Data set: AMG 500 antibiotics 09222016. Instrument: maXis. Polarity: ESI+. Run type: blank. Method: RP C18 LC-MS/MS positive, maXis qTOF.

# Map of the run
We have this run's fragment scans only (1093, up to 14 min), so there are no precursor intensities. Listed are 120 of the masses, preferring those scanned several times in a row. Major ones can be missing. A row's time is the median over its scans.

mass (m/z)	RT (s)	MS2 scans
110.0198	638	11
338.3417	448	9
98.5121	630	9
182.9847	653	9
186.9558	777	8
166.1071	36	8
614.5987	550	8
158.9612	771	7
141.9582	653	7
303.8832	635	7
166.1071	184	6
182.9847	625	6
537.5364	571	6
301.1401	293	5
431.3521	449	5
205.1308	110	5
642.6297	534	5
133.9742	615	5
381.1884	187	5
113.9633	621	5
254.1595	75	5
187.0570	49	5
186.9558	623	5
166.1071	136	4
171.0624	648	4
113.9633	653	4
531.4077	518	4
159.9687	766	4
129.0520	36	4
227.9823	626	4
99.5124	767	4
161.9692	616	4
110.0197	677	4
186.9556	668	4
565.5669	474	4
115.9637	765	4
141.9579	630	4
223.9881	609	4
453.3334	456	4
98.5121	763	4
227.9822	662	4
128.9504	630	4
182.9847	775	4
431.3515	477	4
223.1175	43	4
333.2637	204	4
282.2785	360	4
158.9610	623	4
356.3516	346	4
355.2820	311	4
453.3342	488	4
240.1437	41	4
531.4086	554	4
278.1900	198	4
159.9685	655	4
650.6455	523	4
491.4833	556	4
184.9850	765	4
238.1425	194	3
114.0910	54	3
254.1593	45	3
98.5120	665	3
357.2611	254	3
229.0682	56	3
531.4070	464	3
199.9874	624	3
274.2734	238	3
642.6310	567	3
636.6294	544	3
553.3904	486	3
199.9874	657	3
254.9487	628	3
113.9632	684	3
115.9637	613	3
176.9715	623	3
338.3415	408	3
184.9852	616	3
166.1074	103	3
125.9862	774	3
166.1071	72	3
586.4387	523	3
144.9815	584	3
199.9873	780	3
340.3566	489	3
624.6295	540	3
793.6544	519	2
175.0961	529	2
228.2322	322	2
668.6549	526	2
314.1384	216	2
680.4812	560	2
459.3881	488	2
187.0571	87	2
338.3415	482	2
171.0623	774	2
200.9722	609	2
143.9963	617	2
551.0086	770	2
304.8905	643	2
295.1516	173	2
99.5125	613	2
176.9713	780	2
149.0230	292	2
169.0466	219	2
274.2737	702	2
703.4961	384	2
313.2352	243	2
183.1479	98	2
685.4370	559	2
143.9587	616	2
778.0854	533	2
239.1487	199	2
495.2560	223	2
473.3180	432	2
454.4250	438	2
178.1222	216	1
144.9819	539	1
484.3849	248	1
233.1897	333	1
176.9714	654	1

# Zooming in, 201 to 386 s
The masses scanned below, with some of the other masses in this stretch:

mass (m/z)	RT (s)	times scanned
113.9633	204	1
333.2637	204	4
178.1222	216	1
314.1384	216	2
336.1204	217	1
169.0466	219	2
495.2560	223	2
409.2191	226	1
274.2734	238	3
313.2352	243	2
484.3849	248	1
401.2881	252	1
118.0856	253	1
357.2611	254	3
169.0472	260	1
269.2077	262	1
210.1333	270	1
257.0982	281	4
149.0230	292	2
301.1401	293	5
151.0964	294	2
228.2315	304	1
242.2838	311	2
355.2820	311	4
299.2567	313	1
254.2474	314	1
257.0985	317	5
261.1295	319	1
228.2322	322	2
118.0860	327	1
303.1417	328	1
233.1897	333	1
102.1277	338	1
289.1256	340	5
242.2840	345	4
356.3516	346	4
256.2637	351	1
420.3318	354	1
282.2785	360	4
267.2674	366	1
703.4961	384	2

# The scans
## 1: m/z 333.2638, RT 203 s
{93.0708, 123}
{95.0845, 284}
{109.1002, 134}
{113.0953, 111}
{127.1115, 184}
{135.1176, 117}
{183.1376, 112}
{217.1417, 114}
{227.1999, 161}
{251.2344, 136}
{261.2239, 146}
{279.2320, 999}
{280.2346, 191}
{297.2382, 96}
C18H37O5+; most likely C18H36O5 as [M+H]+. No structure assigned. Confidence 0.92. Class: Fatty Acyls.
Peak formulas, by exact mass: 279.2320 = C18H31O2+ (3 H2O lost) | 227.1999 = C14H27O2+ | 183.1376 = C11H19O2+ | 135.1176 = C10H15+ | 127.1115 = C8H15O+ | 113.0953 = C7H13O+ | 109.1002 = C8H13+ | 95.0845 = C7H11+ | 93.0708 = C7H9+
Structure candidates for C18H36O5 [M+H]+, most likely first: 10,11,12-trihydroxyoctadecanoic acid, CCCCCCC(O)C(O)C(O)CCCCCCCCC(=O)O (0.09) | 9,11,12-trihydroxyoctadecanoic acid, CCCCCCC(O)C(O)CC(O)CCCCCCCC(=O)O (0.04) | 9,10,12-trihydroxyoctadecanoic acid, CCCCCCC(O)CC(O)C(O)CCCCCCCC(=O)O (0.04) | Isophloionolic acid, O=C(O)CCCCCCCC(O)C(O)CCCCCCCCO (0.03) | none of these (0.80)

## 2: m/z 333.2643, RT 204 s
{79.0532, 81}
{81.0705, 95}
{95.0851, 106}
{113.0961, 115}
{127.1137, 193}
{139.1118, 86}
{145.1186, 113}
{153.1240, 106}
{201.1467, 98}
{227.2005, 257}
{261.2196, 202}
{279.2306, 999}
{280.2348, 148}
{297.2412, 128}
C18H37O5+; most likely C18H36O5 as [M+H]+. No structure assigned. Confidence 0.95. Class: Fatty Acyls.
Peak formulas, by exact mass: 297.2412 = C18H33O3+ (2 H2O lost) | 279.2306 = C18H31O2+ (3 H2O lost) | 261.2196 = C18H29O+ | 227.2005 = C14H27O2+ | 139.1118 = C9H15O+ | 113.0961 = C7H13O+ | 95.0851 = C7H11+ | 81.0705 = C6H9+ | 79.0532 = C6H7+
Structure candidates for C18H36O5 [M+H]+, most likely first: 10,11,12-trihydroxyoctadecanoic acid, CCCCCCC(O)C(O)C(O)CCCCCCCCC(=O)O (0.09) | 9,11,12-trihydroxyoctadecanoic acid, CCCCCCC(O)C(O)CC(O)CCCCCCCC(=O)O (0.04) | 9,10,12-trihydroxyoctadecanoic acid, CCCCCCC(O)CC(O)C(O)CCCCCCCC(=O)O (0.04) | Isophloionolic acid, O=C(O)CCCCCCCC(O)C(O)CCCCCCCCO (0.03) | none of these (0.80)

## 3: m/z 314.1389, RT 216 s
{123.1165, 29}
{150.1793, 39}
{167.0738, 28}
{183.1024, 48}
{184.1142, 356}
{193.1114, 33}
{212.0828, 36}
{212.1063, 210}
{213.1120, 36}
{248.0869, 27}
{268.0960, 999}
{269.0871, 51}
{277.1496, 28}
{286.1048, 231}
[M+H]+ of C18H19NO4; best candidate, uncertain: Coumarin 314, CCOC(=O)c1cc2cc3c4c(c2oc1=O)CCCN4CCC3. This scan alone may not settle the call. Confidence 0.52.
Peak formulas, by exact mass: 268.0960 = C16H14NO3+ (C2H6O lost) | 212.1063 = C14H14NO+ | 183.1024 = C10H15O3+
Structure candidates for C18H19NO4 [M+H]+, most likely first: Coumarin 314, CCOC(=O)c1cc2cc3c4c(c2oc1=O)CCCN4CCC3 (0.52) | none of these (0.48)

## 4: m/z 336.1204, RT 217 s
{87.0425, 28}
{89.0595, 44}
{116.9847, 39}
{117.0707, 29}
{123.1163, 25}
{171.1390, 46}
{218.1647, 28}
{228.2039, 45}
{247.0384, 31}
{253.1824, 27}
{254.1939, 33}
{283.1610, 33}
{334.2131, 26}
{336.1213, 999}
Appears at about the same time as scan 3, and the two masses fit one molecule, C18H19NO4, as [M+H]+ there and [M+Na]+ here. That would make the ion C18H19NNaO4+.

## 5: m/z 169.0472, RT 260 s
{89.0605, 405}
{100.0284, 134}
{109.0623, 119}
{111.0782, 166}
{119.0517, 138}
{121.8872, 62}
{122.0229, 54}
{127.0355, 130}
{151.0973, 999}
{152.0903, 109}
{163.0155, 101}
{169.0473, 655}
Mass differences fit C2H2O to 127.0355. By mass alone: 89.0605 C4H9O2+.

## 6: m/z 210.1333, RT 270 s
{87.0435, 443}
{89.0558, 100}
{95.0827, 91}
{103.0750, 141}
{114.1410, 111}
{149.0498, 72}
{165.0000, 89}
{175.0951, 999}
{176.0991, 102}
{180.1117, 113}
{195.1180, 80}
Ion formula probably C8H20NO5+. This spectrum alone may not be enough to confirm it.

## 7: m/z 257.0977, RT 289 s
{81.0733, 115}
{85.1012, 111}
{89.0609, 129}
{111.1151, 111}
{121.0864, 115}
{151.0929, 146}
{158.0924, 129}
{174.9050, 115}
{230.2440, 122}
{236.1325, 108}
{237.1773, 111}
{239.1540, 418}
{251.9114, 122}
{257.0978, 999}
By mass alone: 85.1012 C6H13+.

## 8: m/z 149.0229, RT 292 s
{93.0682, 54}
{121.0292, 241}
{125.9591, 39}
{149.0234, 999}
The ion is C8H5O3+. Confidence 0.94.
Peak formulas, by exact mass: 149.0234 = C8H5O3+ (precursor) | 121.0292 = C7H5O2+ (CO lost)

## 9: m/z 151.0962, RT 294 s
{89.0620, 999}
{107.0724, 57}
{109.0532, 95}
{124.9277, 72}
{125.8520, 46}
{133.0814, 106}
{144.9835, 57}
The ion is C6H15O4+. This scan alone may not settle the call. Some main peaks are unassigned, so the spectrum may be mixed.

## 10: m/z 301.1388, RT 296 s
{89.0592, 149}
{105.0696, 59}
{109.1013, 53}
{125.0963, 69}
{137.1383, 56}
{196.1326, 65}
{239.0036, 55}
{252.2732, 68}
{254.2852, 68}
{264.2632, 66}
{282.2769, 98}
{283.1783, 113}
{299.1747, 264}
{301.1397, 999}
Ion formula probably C16H22NaO4+. This scan alone may not settle the call.

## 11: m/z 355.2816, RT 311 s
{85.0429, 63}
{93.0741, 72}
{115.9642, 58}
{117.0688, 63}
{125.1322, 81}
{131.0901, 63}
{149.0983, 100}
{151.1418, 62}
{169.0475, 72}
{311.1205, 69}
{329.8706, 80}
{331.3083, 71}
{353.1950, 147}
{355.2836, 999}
Ion formula probably C19H40NaO4+. This ion alone may not settle the call.

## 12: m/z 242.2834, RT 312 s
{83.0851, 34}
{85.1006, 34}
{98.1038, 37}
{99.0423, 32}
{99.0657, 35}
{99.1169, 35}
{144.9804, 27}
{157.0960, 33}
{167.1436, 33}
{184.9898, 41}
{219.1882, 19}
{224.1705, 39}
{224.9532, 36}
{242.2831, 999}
The ion is C16H36N+. This scan alone may not settle the call.

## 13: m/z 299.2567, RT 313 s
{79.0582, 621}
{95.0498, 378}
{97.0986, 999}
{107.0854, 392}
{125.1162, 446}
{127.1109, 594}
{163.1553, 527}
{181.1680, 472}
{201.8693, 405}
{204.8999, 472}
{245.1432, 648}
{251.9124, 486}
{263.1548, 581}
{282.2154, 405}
Ion formula probably C18H35O3+. This scan alone may not settle the call. Some main peaks are unassigned, so the spectrum may be mixed.

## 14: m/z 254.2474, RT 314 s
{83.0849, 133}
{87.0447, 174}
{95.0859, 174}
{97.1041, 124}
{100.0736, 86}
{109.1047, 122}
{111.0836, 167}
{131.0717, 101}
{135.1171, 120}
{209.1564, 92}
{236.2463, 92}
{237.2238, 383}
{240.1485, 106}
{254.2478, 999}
C16H32NO+; most likely C16H31NO as [M+H]+. No structure assigned.

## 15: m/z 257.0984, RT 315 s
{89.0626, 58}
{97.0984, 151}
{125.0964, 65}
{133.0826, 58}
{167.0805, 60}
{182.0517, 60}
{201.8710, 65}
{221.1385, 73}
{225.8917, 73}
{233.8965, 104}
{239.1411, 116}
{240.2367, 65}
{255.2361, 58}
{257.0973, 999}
By mass alone: 125.0964 C8H13O+.

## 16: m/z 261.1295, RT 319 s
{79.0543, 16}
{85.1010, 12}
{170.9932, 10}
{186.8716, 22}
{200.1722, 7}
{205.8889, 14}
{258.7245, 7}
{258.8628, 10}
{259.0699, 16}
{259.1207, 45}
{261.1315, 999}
By mass alone: 85.1010 C6H13+, 79.0543 C6H7+.

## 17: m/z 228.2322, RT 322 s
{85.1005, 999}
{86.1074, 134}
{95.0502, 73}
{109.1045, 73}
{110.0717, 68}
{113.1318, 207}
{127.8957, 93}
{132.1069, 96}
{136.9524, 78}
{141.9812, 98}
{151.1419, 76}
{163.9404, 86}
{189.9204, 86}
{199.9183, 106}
The ion is C14H30NO+. Confidence 0.95.
Peak formulas, by exact mass: 113.1318 = C8H17+ | 85.1005 = C6H13+

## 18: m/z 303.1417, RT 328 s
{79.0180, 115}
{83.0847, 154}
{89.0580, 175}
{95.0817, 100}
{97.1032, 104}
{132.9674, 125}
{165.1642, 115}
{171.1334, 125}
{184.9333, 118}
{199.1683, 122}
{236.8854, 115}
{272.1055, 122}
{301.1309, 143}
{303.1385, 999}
By mass alone: 165.1642 C12H21+, 83.0847 C6H11+, 79.0180 C5H3O+.

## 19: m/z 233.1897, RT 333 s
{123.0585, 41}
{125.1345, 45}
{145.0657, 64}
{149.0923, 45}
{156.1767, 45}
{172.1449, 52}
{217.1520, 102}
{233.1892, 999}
The ion is C16H25O+. This scan alone may not settle the call.

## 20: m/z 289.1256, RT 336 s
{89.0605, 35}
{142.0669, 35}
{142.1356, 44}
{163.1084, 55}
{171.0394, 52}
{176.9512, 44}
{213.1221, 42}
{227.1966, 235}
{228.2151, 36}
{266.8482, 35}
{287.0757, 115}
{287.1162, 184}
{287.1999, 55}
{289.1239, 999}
By mass alone: 89.0605 C4H9O2+.

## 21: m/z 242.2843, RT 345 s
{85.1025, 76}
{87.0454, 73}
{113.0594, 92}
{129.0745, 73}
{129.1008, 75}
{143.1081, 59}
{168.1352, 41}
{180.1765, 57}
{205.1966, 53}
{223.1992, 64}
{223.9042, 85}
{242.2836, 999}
The ion is C16H36N+.

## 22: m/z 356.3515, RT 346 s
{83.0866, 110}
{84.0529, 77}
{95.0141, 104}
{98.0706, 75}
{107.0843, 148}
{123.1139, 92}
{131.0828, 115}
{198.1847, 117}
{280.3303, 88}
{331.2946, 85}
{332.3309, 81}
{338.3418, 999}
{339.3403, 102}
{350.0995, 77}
The ion is C22H46NO2+. Confidence 0.99.
Peak formulas, by exact mass: 338.3418 = C22H44NO+ (H2O lost) | 198.1847 = C12H24NO+

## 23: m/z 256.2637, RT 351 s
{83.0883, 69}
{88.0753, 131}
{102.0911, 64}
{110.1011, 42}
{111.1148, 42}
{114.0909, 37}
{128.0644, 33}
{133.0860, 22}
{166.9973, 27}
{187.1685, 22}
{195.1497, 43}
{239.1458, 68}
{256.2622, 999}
C16H34NO+; most likely C16H33NO as [M+H]+. No structure assigned.

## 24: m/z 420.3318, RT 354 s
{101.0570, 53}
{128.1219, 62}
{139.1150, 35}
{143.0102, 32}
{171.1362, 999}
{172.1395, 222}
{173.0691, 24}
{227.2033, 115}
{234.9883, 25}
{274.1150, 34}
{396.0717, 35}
Ion formula probably C22H46NO6+. This scan alone may not settle the call. Some main peaks are unassigned, so the spectrum may be mixed.

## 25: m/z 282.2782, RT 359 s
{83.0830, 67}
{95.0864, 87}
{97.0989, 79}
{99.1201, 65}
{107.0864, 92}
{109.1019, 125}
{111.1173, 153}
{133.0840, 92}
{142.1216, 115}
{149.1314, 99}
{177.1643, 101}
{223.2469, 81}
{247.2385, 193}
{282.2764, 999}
By mass alone: 111.1173 C8H15+, 109.1019 C8H13+, 95.0864 C7H11+.

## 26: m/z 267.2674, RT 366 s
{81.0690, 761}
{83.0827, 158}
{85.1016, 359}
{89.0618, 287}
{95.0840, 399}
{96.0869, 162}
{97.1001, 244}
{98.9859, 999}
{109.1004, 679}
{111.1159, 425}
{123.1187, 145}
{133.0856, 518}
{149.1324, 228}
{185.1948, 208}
The ion is C18H35O+. Some main peaks are unassigned, so the spectrum may be mixed.

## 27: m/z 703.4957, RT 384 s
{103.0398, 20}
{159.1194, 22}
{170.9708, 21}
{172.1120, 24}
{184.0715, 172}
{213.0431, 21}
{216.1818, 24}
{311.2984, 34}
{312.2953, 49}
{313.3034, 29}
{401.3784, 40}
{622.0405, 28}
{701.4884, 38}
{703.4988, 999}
By mass alone: 172.1120 C12H14N+, 103.0398 C4H7O3+.

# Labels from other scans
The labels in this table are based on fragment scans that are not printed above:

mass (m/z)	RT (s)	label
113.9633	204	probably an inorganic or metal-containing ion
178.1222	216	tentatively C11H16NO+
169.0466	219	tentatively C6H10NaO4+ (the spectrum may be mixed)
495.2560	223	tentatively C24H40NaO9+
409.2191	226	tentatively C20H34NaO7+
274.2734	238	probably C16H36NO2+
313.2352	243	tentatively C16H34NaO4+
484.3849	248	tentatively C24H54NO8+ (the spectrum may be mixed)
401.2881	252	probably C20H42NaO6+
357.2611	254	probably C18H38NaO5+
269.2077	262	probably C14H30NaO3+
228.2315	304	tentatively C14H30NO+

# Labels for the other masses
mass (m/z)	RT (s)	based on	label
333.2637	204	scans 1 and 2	probably C18H36O5 [M+H]+
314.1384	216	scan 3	tentatively Coumarin 314, C18H19NO4 [M+H]+, usually a lab contaminant
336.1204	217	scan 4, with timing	probably [M+Na]+ of the molecule that gives 314.1384 (tentatively Coumarin 314), usually a lab contaminant
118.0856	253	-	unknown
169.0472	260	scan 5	unknown
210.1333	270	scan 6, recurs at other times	tentatively C8H20NO5+ (perhaps background, or a peak's tail)
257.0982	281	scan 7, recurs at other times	unknown (perhaps background, or a peak's tail)
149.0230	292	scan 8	C8H5O3+
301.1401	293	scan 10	tentatively C16H22NaO4+
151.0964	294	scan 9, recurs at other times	probably C6H15O4+ (the spectrum may be mixed) (perhaps background, or a peak's tail)
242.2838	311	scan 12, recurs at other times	probably C16H36N+ (perhaps background, or a peak's tail)
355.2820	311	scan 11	tentatively C19H40NaO4+
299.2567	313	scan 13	tentatively C18H35O3+ (the spectrum may be mixed)
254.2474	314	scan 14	probably C16H31NO [M+H]+
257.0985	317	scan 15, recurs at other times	unknown (perhaps background, or a peak's tail)
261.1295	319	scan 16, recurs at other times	unknown (perhaps background, or a peak's tail)
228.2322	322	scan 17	C14H30NO+
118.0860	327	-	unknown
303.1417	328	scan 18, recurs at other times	unknown (perhaps background, or a peak's tail)
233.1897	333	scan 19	probably C16H25O+
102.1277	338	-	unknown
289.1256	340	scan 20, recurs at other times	unknown (perhaps background, or a peak's tail)
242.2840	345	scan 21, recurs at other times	probably C16H36N+ (perhaps background, or a peak's tail)
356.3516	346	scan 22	C22H46NO2+
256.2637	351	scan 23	probably C16H33NO [M+H]+
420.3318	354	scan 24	tentatively C22H46NO6+ (the spectrum may be mixed)
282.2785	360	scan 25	unknown
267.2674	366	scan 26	probably C18H35O+ (the spectrum may be mixed)
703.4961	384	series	probably an ethoxylated polymer, in a series 44.026 Da apart in neutral mass

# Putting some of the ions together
- At 216 s, 2 masses probably come from one molecule, tentatively Coumarin 314 (C18H19NO4), usually a lab contaminant: 314.1384 [M+H]+ and 336.1204 [M+Na]+.